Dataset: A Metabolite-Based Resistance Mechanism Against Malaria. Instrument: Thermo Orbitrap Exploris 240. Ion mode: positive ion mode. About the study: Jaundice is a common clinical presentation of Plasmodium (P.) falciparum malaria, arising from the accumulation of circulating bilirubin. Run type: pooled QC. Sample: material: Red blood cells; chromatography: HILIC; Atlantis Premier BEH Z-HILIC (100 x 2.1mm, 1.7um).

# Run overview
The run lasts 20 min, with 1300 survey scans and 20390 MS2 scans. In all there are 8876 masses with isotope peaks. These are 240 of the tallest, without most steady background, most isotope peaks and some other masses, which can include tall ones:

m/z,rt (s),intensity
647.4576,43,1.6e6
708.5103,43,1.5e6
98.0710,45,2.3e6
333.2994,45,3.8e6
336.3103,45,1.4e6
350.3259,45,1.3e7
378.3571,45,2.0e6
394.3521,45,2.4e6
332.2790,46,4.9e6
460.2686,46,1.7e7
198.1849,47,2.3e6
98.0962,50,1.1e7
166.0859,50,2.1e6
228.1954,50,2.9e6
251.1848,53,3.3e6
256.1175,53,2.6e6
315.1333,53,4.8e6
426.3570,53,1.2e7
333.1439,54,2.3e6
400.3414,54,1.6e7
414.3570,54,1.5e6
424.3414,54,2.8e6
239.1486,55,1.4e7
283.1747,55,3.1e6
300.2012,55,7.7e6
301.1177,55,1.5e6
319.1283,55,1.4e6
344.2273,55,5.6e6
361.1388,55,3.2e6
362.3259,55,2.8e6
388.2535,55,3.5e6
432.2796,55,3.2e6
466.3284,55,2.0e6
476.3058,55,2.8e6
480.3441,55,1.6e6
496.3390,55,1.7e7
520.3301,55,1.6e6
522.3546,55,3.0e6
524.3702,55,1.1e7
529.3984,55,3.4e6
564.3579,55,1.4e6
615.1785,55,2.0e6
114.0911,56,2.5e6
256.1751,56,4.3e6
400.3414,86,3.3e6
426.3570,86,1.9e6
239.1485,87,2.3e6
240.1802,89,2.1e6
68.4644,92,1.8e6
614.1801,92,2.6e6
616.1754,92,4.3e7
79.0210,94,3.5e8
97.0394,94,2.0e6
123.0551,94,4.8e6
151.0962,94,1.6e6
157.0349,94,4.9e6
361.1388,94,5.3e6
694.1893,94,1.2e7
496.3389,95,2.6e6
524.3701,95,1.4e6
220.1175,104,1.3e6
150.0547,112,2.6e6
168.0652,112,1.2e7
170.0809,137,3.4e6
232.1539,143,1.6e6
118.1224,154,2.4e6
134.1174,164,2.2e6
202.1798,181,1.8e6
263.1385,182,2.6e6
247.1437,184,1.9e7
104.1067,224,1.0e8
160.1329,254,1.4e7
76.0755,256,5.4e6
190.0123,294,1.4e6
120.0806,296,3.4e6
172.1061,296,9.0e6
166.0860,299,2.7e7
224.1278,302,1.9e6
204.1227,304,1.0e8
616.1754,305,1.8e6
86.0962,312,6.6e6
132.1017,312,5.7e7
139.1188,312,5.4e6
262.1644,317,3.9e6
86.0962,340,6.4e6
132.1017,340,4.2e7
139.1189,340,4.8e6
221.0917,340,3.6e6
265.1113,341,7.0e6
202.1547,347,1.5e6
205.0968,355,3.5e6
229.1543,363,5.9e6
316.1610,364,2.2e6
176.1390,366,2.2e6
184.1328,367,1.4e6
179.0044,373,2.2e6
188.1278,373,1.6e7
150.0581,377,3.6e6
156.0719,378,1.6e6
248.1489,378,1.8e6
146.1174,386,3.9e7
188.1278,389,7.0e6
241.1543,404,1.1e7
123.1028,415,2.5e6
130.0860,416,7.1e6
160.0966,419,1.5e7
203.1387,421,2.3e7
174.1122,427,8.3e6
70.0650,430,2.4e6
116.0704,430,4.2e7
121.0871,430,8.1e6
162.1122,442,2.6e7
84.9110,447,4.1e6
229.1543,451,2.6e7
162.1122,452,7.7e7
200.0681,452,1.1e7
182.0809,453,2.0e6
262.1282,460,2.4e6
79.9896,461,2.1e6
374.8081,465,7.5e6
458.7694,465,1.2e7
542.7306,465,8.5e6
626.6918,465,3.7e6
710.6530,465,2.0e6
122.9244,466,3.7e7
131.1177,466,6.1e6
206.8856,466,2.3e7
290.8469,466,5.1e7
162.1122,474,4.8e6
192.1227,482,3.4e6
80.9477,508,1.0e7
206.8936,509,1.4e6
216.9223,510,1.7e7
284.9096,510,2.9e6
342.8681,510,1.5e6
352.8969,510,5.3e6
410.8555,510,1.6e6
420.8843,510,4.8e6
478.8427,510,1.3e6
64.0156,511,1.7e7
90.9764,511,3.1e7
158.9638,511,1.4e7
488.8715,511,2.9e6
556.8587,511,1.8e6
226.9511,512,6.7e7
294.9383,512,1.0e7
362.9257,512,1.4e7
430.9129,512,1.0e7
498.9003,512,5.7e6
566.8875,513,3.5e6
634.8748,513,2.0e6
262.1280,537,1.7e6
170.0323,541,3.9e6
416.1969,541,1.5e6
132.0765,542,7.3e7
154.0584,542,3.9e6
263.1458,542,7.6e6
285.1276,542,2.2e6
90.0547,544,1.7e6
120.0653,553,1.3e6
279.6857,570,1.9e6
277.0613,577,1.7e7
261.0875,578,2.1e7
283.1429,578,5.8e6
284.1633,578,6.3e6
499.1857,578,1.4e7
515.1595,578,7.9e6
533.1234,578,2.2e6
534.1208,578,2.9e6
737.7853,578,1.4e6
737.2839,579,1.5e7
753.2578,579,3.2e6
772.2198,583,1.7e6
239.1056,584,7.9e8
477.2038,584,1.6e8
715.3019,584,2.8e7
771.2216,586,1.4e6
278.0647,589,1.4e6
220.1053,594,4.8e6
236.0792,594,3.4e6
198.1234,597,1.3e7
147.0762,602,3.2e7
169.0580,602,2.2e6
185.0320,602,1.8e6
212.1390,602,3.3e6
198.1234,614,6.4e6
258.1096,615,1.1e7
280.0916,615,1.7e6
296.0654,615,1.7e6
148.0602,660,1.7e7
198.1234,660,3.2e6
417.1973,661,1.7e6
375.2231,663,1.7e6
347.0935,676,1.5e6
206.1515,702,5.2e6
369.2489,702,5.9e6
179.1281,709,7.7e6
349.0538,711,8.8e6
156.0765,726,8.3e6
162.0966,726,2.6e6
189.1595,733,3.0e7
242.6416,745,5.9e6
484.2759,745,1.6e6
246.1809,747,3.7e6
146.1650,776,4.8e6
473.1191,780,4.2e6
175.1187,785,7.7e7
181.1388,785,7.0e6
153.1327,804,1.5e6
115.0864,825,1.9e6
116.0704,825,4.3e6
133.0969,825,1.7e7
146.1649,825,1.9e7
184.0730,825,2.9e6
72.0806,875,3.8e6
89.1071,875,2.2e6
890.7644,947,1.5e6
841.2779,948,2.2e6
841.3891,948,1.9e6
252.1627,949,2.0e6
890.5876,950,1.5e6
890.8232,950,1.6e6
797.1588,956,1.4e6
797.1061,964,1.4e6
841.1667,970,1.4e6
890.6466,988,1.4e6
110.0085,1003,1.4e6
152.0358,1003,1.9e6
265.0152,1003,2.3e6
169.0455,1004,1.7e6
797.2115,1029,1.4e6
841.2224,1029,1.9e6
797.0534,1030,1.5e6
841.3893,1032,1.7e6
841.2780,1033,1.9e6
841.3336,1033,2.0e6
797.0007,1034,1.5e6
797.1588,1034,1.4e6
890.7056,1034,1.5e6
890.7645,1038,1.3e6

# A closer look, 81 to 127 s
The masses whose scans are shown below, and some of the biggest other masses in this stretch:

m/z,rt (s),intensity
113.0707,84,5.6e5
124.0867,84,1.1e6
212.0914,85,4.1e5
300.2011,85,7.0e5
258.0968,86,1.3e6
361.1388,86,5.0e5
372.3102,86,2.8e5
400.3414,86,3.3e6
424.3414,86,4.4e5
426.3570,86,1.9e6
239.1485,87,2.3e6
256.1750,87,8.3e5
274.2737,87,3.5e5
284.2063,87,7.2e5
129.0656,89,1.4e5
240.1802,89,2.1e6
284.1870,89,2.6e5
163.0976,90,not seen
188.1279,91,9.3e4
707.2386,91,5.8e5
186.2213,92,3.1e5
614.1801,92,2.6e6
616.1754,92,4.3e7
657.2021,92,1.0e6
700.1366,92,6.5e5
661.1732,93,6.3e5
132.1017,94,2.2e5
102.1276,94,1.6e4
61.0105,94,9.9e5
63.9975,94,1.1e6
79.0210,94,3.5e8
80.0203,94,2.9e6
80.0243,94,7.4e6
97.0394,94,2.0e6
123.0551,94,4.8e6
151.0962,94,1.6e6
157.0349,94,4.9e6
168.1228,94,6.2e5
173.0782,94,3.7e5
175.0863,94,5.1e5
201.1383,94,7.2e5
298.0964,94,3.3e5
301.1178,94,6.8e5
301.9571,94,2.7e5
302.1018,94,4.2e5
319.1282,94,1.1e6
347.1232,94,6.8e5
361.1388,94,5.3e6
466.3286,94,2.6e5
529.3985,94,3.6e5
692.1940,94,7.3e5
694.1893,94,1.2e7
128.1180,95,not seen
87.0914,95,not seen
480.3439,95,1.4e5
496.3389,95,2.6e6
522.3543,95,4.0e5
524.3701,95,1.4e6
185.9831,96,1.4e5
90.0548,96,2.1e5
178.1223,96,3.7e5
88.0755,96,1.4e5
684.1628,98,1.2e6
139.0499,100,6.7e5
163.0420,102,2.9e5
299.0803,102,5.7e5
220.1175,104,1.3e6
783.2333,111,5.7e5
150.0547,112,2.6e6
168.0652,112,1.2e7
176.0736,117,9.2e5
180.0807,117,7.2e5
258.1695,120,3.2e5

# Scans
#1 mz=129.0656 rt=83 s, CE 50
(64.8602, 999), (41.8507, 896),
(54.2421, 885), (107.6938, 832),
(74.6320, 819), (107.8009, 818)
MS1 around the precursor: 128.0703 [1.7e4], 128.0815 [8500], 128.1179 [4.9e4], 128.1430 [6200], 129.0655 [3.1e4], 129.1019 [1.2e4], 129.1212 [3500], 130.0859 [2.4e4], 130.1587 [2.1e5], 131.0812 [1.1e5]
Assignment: Ion formula C5H9N2O2+; adduct and structure open. This scan alone may not settle the call. Some main peaks are unassigned, so the spectrum may be mixed.

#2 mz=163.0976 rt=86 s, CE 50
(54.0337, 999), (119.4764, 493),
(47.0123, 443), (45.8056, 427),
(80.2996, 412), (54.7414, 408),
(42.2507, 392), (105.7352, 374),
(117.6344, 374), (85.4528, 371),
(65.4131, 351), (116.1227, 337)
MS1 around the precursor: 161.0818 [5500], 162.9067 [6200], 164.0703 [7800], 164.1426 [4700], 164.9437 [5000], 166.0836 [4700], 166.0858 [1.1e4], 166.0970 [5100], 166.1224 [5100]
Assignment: C8H11N4+; most likely C8H10N4 as [M+H]+. No structure assigned. Some main peaks are unassigned, so the spectrum may be mixed.

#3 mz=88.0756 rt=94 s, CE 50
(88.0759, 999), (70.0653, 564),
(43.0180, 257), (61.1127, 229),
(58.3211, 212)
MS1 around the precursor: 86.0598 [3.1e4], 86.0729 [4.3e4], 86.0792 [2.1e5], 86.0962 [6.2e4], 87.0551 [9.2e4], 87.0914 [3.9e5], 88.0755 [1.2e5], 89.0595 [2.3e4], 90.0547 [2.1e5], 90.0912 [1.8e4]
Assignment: C4H10NO+; most likely C4H9NO as [M+H]+. No structure assigned. Estimated probability 0.88.
Peak formulas, by exact mass: 88.0759: C4H10NO+ precursor | 70.0653: C4H8N+ (loss of H2O) | 43.0180: C2H3O+ (loss of C2H7N)
Ranked candidates for C4H9NO [M+H]+: Dimethylacetamide, CC(=O)N(C)C (0.12) | 3-aminobutan-2-one, CC(=O)C(C)N (0.07) | pyrrolidin-3-ol, OC1CCNC1 (0.04) | 2-(1-Aziridinyl)ethanol, OCCN1CC1 (0.03) | something else (0.74)

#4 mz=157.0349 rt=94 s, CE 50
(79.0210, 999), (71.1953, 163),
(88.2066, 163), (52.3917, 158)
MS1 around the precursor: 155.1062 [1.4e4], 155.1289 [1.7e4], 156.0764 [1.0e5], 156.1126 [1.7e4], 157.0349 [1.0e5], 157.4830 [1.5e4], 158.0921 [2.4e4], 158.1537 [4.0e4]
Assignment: Ion formula C4H13O2S2+; adduct and structure open. This scan alone may not settle the call. Estimated probability 0.95.
Peak formulas, by exact mass: 79.0210: C2H7OS+ (loss of C2H6OS)

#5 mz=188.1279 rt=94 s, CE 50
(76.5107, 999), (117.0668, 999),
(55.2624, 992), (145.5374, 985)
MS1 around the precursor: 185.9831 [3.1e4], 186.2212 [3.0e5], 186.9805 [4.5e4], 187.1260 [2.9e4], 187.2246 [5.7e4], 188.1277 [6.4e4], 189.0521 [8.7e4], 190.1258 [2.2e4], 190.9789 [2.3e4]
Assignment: Best ion formula, uncertain: C9H18NO3+. This ion alone may not settle the call. Some main peaks are unassigned, so the spectrum may be mixed.

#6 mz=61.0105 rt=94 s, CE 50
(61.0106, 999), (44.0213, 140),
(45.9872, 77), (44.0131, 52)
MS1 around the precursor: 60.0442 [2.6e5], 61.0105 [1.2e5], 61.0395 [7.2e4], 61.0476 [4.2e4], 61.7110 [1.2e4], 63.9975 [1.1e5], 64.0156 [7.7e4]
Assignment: Best ion formula, uncertain: C2H5S+. This ion alone may not settle the call.

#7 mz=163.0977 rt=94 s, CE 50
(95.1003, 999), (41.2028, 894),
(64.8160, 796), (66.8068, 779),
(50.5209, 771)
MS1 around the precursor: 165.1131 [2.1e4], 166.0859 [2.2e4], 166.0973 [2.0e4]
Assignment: Ion formula C8H11N4+; adduct and structure open. This scan alone may not settle the call. Some main peaks are unassigned, so the spectrum may be mixed.

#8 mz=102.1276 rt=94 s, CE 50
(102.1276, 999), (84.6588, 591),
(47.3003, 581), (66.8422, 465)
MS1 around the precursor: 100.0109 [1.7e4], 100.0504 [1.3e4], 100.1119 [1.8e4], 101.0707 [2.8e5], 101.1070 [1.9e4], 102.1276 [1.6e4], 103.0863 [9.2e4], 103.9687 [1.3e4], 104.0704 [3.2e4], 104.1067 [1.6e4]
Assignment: Best ion formula, uncertain: C6H16N+. This scan alone may not settle the call. Some main peaks are unassigned, so the spectrum may be mixed.

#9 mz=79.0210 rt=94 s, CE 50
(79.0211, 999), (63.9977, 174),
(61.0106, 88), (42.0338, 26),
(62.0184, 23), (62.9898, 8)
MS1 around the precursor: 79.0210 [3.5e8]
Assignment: [M+H]+ of C2H6OS, probably Dimethyl sulfoxide, C[S+](C)[O-]. Estimated probability 0.89.
Peak formulas, by exact mass: 79.0211: C2H7OS+ precursor | 62.9898: CH3OS+ (loss of CH4) | 61.0106: C2H5S+ (loss of H2O)
Ranked candidates for C2H6OS [M+H]+: Dimethyl sulfoxide, C[S+](C)[O-] (0.89) | something else (0.11)

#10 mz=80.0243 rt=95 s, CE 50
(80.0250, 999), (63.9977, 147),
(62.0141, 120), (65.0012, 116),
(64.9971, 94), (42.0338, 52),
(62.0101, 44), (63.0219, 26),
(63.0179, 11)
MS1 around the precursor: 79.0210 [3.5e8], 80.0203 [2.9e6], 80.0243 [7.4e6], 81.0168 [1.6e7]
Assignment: Ion formula C2H7OS+; adduct and structure open. The selected precursor is its M+1 isotope peak.

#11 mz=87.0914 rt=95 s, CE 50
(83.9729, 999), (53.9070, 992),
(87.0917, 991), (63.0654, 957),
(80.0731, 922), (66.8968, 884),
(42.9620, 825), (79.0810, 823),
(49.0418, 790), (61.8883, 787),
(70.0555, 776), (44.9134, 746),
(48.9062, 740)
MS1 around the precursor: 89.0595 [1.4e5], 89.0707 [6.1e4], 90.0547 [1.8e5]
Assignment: Best ion formula, uncertain: C4H11N2+. This scan alone may not settle the call. Some main peaks are unassigned, so the spectrum may be mixed.

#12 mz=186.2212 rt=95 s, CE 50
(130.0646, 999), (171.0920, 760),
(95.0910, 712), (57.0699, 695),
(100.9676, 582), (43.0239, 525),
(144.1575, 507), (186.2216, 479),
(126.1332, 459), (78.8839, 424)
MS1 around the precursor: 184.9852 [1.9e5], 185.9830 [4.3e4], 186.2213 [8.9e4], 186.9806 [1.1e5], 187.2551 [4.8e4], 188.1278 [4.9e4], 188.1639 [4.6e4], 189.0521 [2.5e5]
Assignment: Best ion formula, uncertain: C12H28N+. Some main peaks are unassigned, so the spectrum may be mixed.

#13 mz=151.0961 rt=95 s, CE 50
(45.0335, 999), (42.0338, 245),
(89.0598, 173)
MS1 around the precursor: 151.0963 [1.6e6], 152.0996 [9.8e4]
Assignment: [M+H]+ of C6H14O4; best candidate, uncertain: Triethylene glycol, OCCOCCOCCO. Estimated probability 0.55. Likely class: Organooxygen compounds.
Peak formulas, by exact mass: 89.0598: C4H9O2+ (loss of C2H6O2) | 45.0335: C2H5O+ (loss of C4H10O3)
Ranked candidates for C6H14O4 [M+H]+: Triethylene glycol, OCCOCCOCCO (0.55) | something else (0.45)

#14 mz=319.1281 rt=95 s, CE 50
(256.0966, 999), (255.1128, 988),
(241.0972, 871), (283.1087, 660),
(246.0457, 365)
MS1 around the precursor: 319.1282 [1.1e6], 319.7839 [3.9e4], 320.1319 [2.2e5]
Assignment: Best ion formula, uncertain: C16H19N2O5+. Estimated probability 0.61.
Peak formulas, by exact mass: 256.0966: C15H14NO3+ (loss of CH5NO2) | 255.1128: C15H15N2O2+ (loss of CH2O2 + H2O) | 241.0972: C14H13N2O2+ (loss of C2H6O3)

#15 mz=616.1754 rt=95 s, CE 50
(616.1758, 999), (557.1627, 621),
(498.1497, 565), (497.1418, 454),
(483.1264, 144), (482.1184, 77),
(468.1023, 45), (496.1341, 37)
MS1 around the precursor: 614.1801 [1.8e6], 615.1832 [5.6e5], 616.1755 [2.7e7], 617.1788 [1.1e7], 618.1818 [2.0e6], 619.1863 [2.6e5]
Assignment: Candidate ion formulas, none certain: C24H36NNaO14P+ 0.35.

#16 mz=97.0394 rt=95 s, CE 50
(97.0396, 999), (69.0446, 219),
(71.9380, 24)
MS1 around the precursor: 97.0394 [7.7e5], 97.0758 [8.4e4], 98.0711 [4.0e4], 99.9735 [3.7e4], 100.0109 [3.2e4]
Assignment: C4H5N2O+; most likely C4H4N2O as [M+H]+. No structure assigned. This scan alone may not settle the call. Estimated probability 0.91.
Peak formulas, by exact mass: 97.0396: C4H5N2O+ precursor | 69.0446: C3H5N2+ (loss of CO)
Ranked candidates for C4H4N2O [M+H]+: 1H-imidazole-5-carbaldehyde, O=Cc1cnc[nH]1 (0.44) | something else (0.56)

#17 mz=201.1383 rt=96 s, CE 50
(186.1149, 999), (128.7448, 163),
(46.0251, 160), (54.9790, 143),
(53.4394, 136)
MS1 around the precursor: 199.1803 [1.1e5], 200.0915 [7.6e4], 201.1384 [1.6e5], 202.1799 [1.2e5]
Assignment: C13H17N2+; most likely C13H16N2 as [M+H]+. No structure assigned. Estimated probability 0.79.
Peak formulas, by exact mass: 186.1149: C12H14N2+•

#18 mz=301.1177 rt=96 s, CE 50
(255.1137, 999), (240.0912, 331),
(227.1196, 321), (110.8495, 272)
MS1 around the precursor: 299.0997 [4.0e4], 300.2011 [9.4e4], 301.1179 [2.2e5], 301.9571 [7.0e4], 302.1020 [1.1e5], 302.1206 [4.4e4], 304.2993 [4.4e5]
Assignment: Ion formula C16H17N2O4+; adduct and structure open.

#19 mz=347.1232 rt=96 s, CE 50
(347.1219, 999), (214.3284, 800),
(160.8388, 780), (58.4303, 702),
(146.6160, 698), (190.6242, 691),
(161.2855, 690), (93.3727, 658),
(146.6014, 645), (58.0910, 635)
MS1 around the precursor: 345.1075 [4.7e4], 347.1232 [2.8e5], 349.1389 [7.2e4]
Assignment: Best ion formula, uncertain: C17H19N2O6+. This scan alone may not settle the call. Some main peaks are unassigned, so the spectrum may be mixed.

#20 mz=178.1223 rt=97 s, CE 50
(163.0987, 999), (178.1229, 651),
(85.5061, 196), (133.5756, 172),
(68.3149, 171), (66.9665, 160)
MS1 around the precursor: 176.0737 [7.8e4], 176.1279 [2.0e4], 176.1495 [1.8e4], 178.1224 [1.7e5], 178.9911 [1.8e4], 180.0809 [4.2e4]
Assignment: Ion formula C11H16NO+; adduct and structure open. This scan alone may not settle the call. Estimated probability 0.97.
Peak formulas, by exact mass: 178.1229: C11H16NO+ precursor | 163.0987: C10H13NO+•

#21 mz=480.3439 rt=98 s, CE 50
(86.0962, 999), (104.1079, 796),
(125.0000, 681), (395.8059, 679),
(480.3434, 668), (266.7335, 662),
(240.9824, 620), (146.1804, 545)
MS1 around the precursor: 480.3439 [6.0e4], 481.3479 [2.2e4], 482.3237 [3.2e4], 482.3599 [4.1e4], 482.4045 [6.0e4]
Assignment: C24H51NO6P+; most likely C24H50NO6P as [M+H]+. No structure assigned.

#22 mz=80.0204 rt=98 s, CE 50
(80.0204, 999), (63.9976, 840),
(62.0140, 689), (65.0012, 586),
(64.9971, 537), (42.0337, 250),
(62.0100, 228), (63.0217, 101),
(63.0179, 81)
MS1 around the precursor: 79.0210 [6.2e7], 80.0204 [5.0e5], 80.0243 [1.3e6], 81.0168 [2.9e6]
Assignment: Unknown. The spectrum may be mixed.

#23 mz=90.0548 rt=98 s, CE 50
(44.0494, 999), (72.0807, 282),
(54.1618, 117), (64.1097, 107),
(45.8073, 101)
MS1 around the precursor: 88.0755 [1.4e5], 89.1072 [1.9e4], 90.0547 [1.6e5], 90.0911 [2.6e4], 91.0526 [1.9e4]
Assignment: Ion formula C3H8NO2+; adduct and structure open. Estimated probability 1.00. Likely class: Carboxylic acids and derivatives. May be an in-source fragment.
Peak formulas, by exact mass: 44.0494: C2H6N+ (loss of CH2O2)

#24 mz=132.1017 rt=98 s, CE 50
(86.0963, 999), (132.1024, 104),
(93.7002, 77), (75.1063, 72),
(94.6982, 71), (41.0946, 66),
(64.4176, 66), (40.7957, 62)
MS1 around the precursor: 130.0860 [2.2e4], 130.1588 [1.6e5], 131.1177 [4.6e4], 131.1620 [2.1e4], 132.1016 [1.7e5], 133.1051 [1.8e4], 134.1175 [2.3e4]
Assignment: [M+H]+ of C6H13NO2; a weak lead is Leucine, CC(C)CC(N)C(=O)O or something close to it. Estimated probability 0.61. Likely class: Carboxylic acids and derivatives. This scan alone may not settle the call.
Peak formulas, by exact mass: 132.1024: C6H14NO2+ precursor | 86.0963: C5H12N+ (loss of CH2O2)

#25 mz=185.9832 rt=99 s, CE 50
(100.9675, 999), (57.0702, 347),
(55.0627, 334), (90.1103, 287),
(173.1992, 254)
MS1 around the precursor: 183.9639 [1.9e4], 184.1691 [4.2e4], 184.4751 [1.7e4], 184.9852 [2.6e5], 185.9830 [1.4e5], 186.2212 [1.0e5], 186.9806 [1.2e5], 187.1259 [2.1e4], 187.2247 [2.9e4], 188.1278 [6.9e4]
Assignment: Likely inorganic or metal-containing ion. This scan alone may not settle the call. Estimated probability 0.78.

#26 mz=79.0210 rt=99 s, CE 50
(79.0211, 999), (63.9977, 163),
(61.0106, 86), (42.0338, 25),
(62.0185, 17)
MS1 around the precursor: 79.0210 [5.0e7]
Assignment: [M+H]+ of C2H6OS, probably Dimethyl sulfoxide, C[S+](C)[O-]. Estimated probability 0.90.
Peak formulas, by exact mass: 79.0211: C2H7OS+ precursor | 61.0106: C2H5S+ (loss of H2O)
Ranked candidates for C2H6OS [M+H]+: Dimethyl sulfoxide, C[S+](C)[O-] (0.90) | something else (0.10)

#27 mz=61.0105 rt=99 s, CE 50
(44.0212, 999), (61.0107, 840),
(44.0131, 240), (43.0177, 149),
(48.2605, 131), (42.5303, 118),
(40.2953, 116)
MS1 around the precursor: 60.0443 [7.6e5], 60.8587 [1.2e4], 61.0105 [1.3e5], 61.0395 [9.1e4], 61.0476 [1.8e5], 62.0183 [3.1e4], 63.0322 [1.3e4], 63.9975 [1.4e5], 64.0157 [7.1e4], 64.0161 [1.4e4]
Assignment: Elutes with scan 9, whose fragments include this mass, so it may be a piece broken off in the ion source. Without that clue: Ion formula C2H5S+; adduct and structure open. This ion alone may not settle the call. The spectrum may be mixed.

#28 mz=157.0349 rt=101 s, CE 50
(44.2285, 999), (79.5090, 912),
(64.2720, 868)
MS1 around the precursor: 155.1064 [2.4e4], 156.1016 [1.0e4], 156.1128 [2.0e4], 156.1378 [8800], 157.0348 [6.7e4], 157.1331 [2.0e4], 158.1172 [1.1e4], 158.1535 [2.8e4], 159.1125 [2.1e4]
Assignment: Elutes with scan 9, and together they fit one molecule, C2H6OS, as [M+H]+ there and [2M+H]+ here. So this ion is probably C4H13O2S2+.

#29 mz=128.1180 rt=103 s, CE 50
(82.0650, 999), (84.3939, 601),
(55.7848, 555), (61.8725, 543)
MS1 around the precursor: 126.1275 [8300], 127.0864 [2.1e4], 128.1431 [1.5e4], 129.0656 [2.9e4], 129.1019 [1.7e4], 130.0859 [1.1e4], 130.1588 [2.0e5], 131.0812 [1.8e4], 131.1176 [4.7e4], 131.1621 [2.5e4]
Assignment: Ion formula C6H14N3+; adduct and structure open. This scan alone may not settle the call.

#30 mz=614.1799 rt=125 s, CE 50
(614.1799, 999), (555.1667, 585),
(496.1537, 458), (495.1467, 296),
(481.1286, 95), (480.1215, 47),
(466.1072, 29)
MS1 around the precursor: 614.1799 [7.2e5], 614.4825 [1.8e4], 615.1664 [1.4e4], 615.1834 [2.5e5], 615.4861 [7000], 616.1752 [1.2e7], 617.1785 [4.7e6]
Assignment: Candidate ion formulas, none certain: C37H28NO8+ 0.34.

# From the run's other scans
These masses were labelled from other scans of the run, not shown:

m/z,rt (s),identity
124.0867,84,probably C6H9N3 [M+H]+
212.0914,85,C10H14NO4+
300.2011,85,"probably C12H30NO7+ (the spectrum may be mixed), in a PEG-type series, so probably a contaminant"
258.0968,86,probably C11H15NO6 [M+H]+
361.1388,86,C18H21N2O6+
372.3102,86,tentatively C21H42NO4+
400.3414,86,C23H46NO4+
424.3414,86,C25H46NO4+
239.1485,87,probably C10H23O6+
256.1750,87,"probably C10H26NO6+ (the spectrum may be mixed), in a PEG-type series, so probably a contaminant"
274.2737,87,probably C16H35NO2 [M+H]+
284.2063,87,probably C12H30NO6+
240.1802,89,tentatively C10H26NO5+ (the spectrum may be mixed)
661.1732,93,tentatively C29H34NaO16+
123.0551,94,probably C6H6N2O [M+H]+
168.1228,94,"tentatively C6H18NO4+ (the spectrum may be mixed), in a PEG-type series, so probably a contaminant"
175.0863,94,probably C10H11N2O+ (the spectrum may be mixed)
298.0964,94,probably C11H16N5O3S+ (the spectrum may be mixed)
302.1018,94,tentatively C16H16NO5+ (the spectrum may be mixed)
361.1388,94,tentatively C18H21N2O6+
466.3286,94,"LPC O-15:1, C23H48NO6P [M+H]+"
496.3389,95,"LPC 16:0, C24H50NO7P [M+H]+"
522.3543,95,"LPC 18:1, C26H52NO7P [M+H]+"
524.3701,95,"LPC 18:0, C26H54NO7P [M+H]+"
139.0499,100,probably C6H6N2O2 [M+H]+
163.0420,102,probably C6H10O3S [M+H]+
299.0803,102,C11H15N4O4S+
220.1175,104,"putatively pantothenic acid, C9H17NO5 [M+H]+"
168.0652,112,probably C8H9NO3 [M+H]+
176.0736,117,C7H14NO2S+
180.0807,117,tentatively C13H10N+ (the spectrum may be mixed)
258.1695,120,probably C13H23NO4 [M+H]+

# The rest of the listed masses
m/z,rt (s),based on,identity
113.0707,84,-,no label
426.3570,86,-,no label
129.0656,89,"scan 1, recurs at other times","probably C5H9N2O2+ (the spectrum may be mixed) (perhaps background, or a peak's tail)"
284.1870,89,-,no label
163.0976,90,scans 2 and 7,"probably C8H10N4 [M+H]+ (the spectrum may be mixed) (not in the survey scan, so doubtful)"
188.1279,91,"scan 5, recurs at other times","tentatively C9H18NO3+ (the spectrum may be mixed) (perhaps background, or a peak's tail)"
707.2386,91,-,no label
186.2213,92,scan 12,tentatively C12H28N+ (the spectrum may be mixed)
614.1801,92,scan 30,no label
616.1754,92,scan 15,no label
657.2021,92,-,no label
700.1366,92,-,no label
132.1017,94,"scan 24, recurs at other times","tentatively Leucine or an isomer, C6H13NO2 [M+H]+ (perhaps background, or a peak's tail)"
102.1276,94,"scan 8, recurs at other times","tentatively C6H16N+ (the spectrum may be mixed) (perhaps background, or a peak's tail)"
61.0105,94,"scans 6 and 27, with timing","C2H5S+, probably an in-source fragment of the molecule that gives 79.0210 (likely Dimethyl sulfoxide), usually a lab contaminant"
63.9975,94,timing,"probably an in-source fragment of the molecule that gives 79.0210 (likely Dimethyl sulfoxide), usually a lab contaminant"
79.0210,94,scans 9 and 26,"likely Dimethyl sulfoxide, C2H6OS [M+H]+, usually a lab contaminant"
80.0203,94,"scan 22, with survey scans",probably an isotope peak of 79.0210
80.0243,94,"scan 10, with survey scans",probably an isotope peak of 79.0210
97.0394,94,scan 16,probably C4H4N2O [M+H]+
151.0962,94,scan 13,"tentatively Triethylene glycol, C6H14O4 [M+H]+, usually a lab contaminant"
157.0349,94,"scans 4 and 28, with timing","probably [2M+H]+ of the molecule that gives 79.0210 (likely Dimethyl sulfoxide), usually a lab contaminant"
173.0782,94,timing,"probably [M+Na]+ of the molecule that gives 151.0962 (tentatively Triethylene glycol), usually a lab contaminant"
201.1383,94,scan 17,probably C13H16N2 [M+H]+
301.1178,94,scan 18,probably C16H17N2O4+
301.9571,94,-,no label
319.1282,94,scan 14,tentatively C16H19N2O5+
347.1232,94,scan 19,tentatively C17H19N2O6+ (the spectrum may be mixed)
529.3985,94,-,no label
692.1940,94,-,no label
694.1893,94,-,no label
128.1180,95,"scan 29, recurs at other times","probably C6H14N3+ (not in the survey scan, so doubtful) (perhaps background, or a peak's tail)"
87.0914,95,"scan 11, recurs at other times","tentatively C4H11N2+ (the spectrum may be mixed) (not in the survey scan, so doubtful) (perhaps background, or a peak's tail)"
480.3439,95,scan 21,probably C24H50NO6P [M+H]+
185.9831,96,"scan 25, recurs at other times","probably an inorganic or metal-containing ion (perhaps background, or a peak's tail)"
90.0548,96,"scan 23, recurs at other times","C3H8NO2+ (perhaps background, or a peak's tail)"
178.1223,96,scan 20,probably C11H16NO+
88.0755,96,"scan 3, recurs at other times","probably C4H9NO [M+H]+ (perhaps background, or a peak's tail)"
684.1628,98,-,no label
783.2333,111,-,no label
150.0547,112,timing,probably [M+H-H2O]+ of the molecule that gives 168.0652 (C8H9NO3)

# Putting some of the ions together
- At 94 s, 4 masses probably come from one molecule, likely Dimethyl sulfoxide (C2H6OS), usually a lab contaminant: 79.0210 [M+H]+, 157.0349 [2M+H]+, 61.0105 fragment and 63.9975 fragment.
- At 94 s, 2 masses probably come from one molecule, tentatively Triethylene glycol (C6H14O4), usually a lab contaminant: 151.0962 [M+H]+ and 173.0782 [M+Na]+.
- At 112 s, 2 masses probably come from one molecule, C8H9NO3: 168.0652 [M+H]+ and 150.0547 [M+H-H2O]+.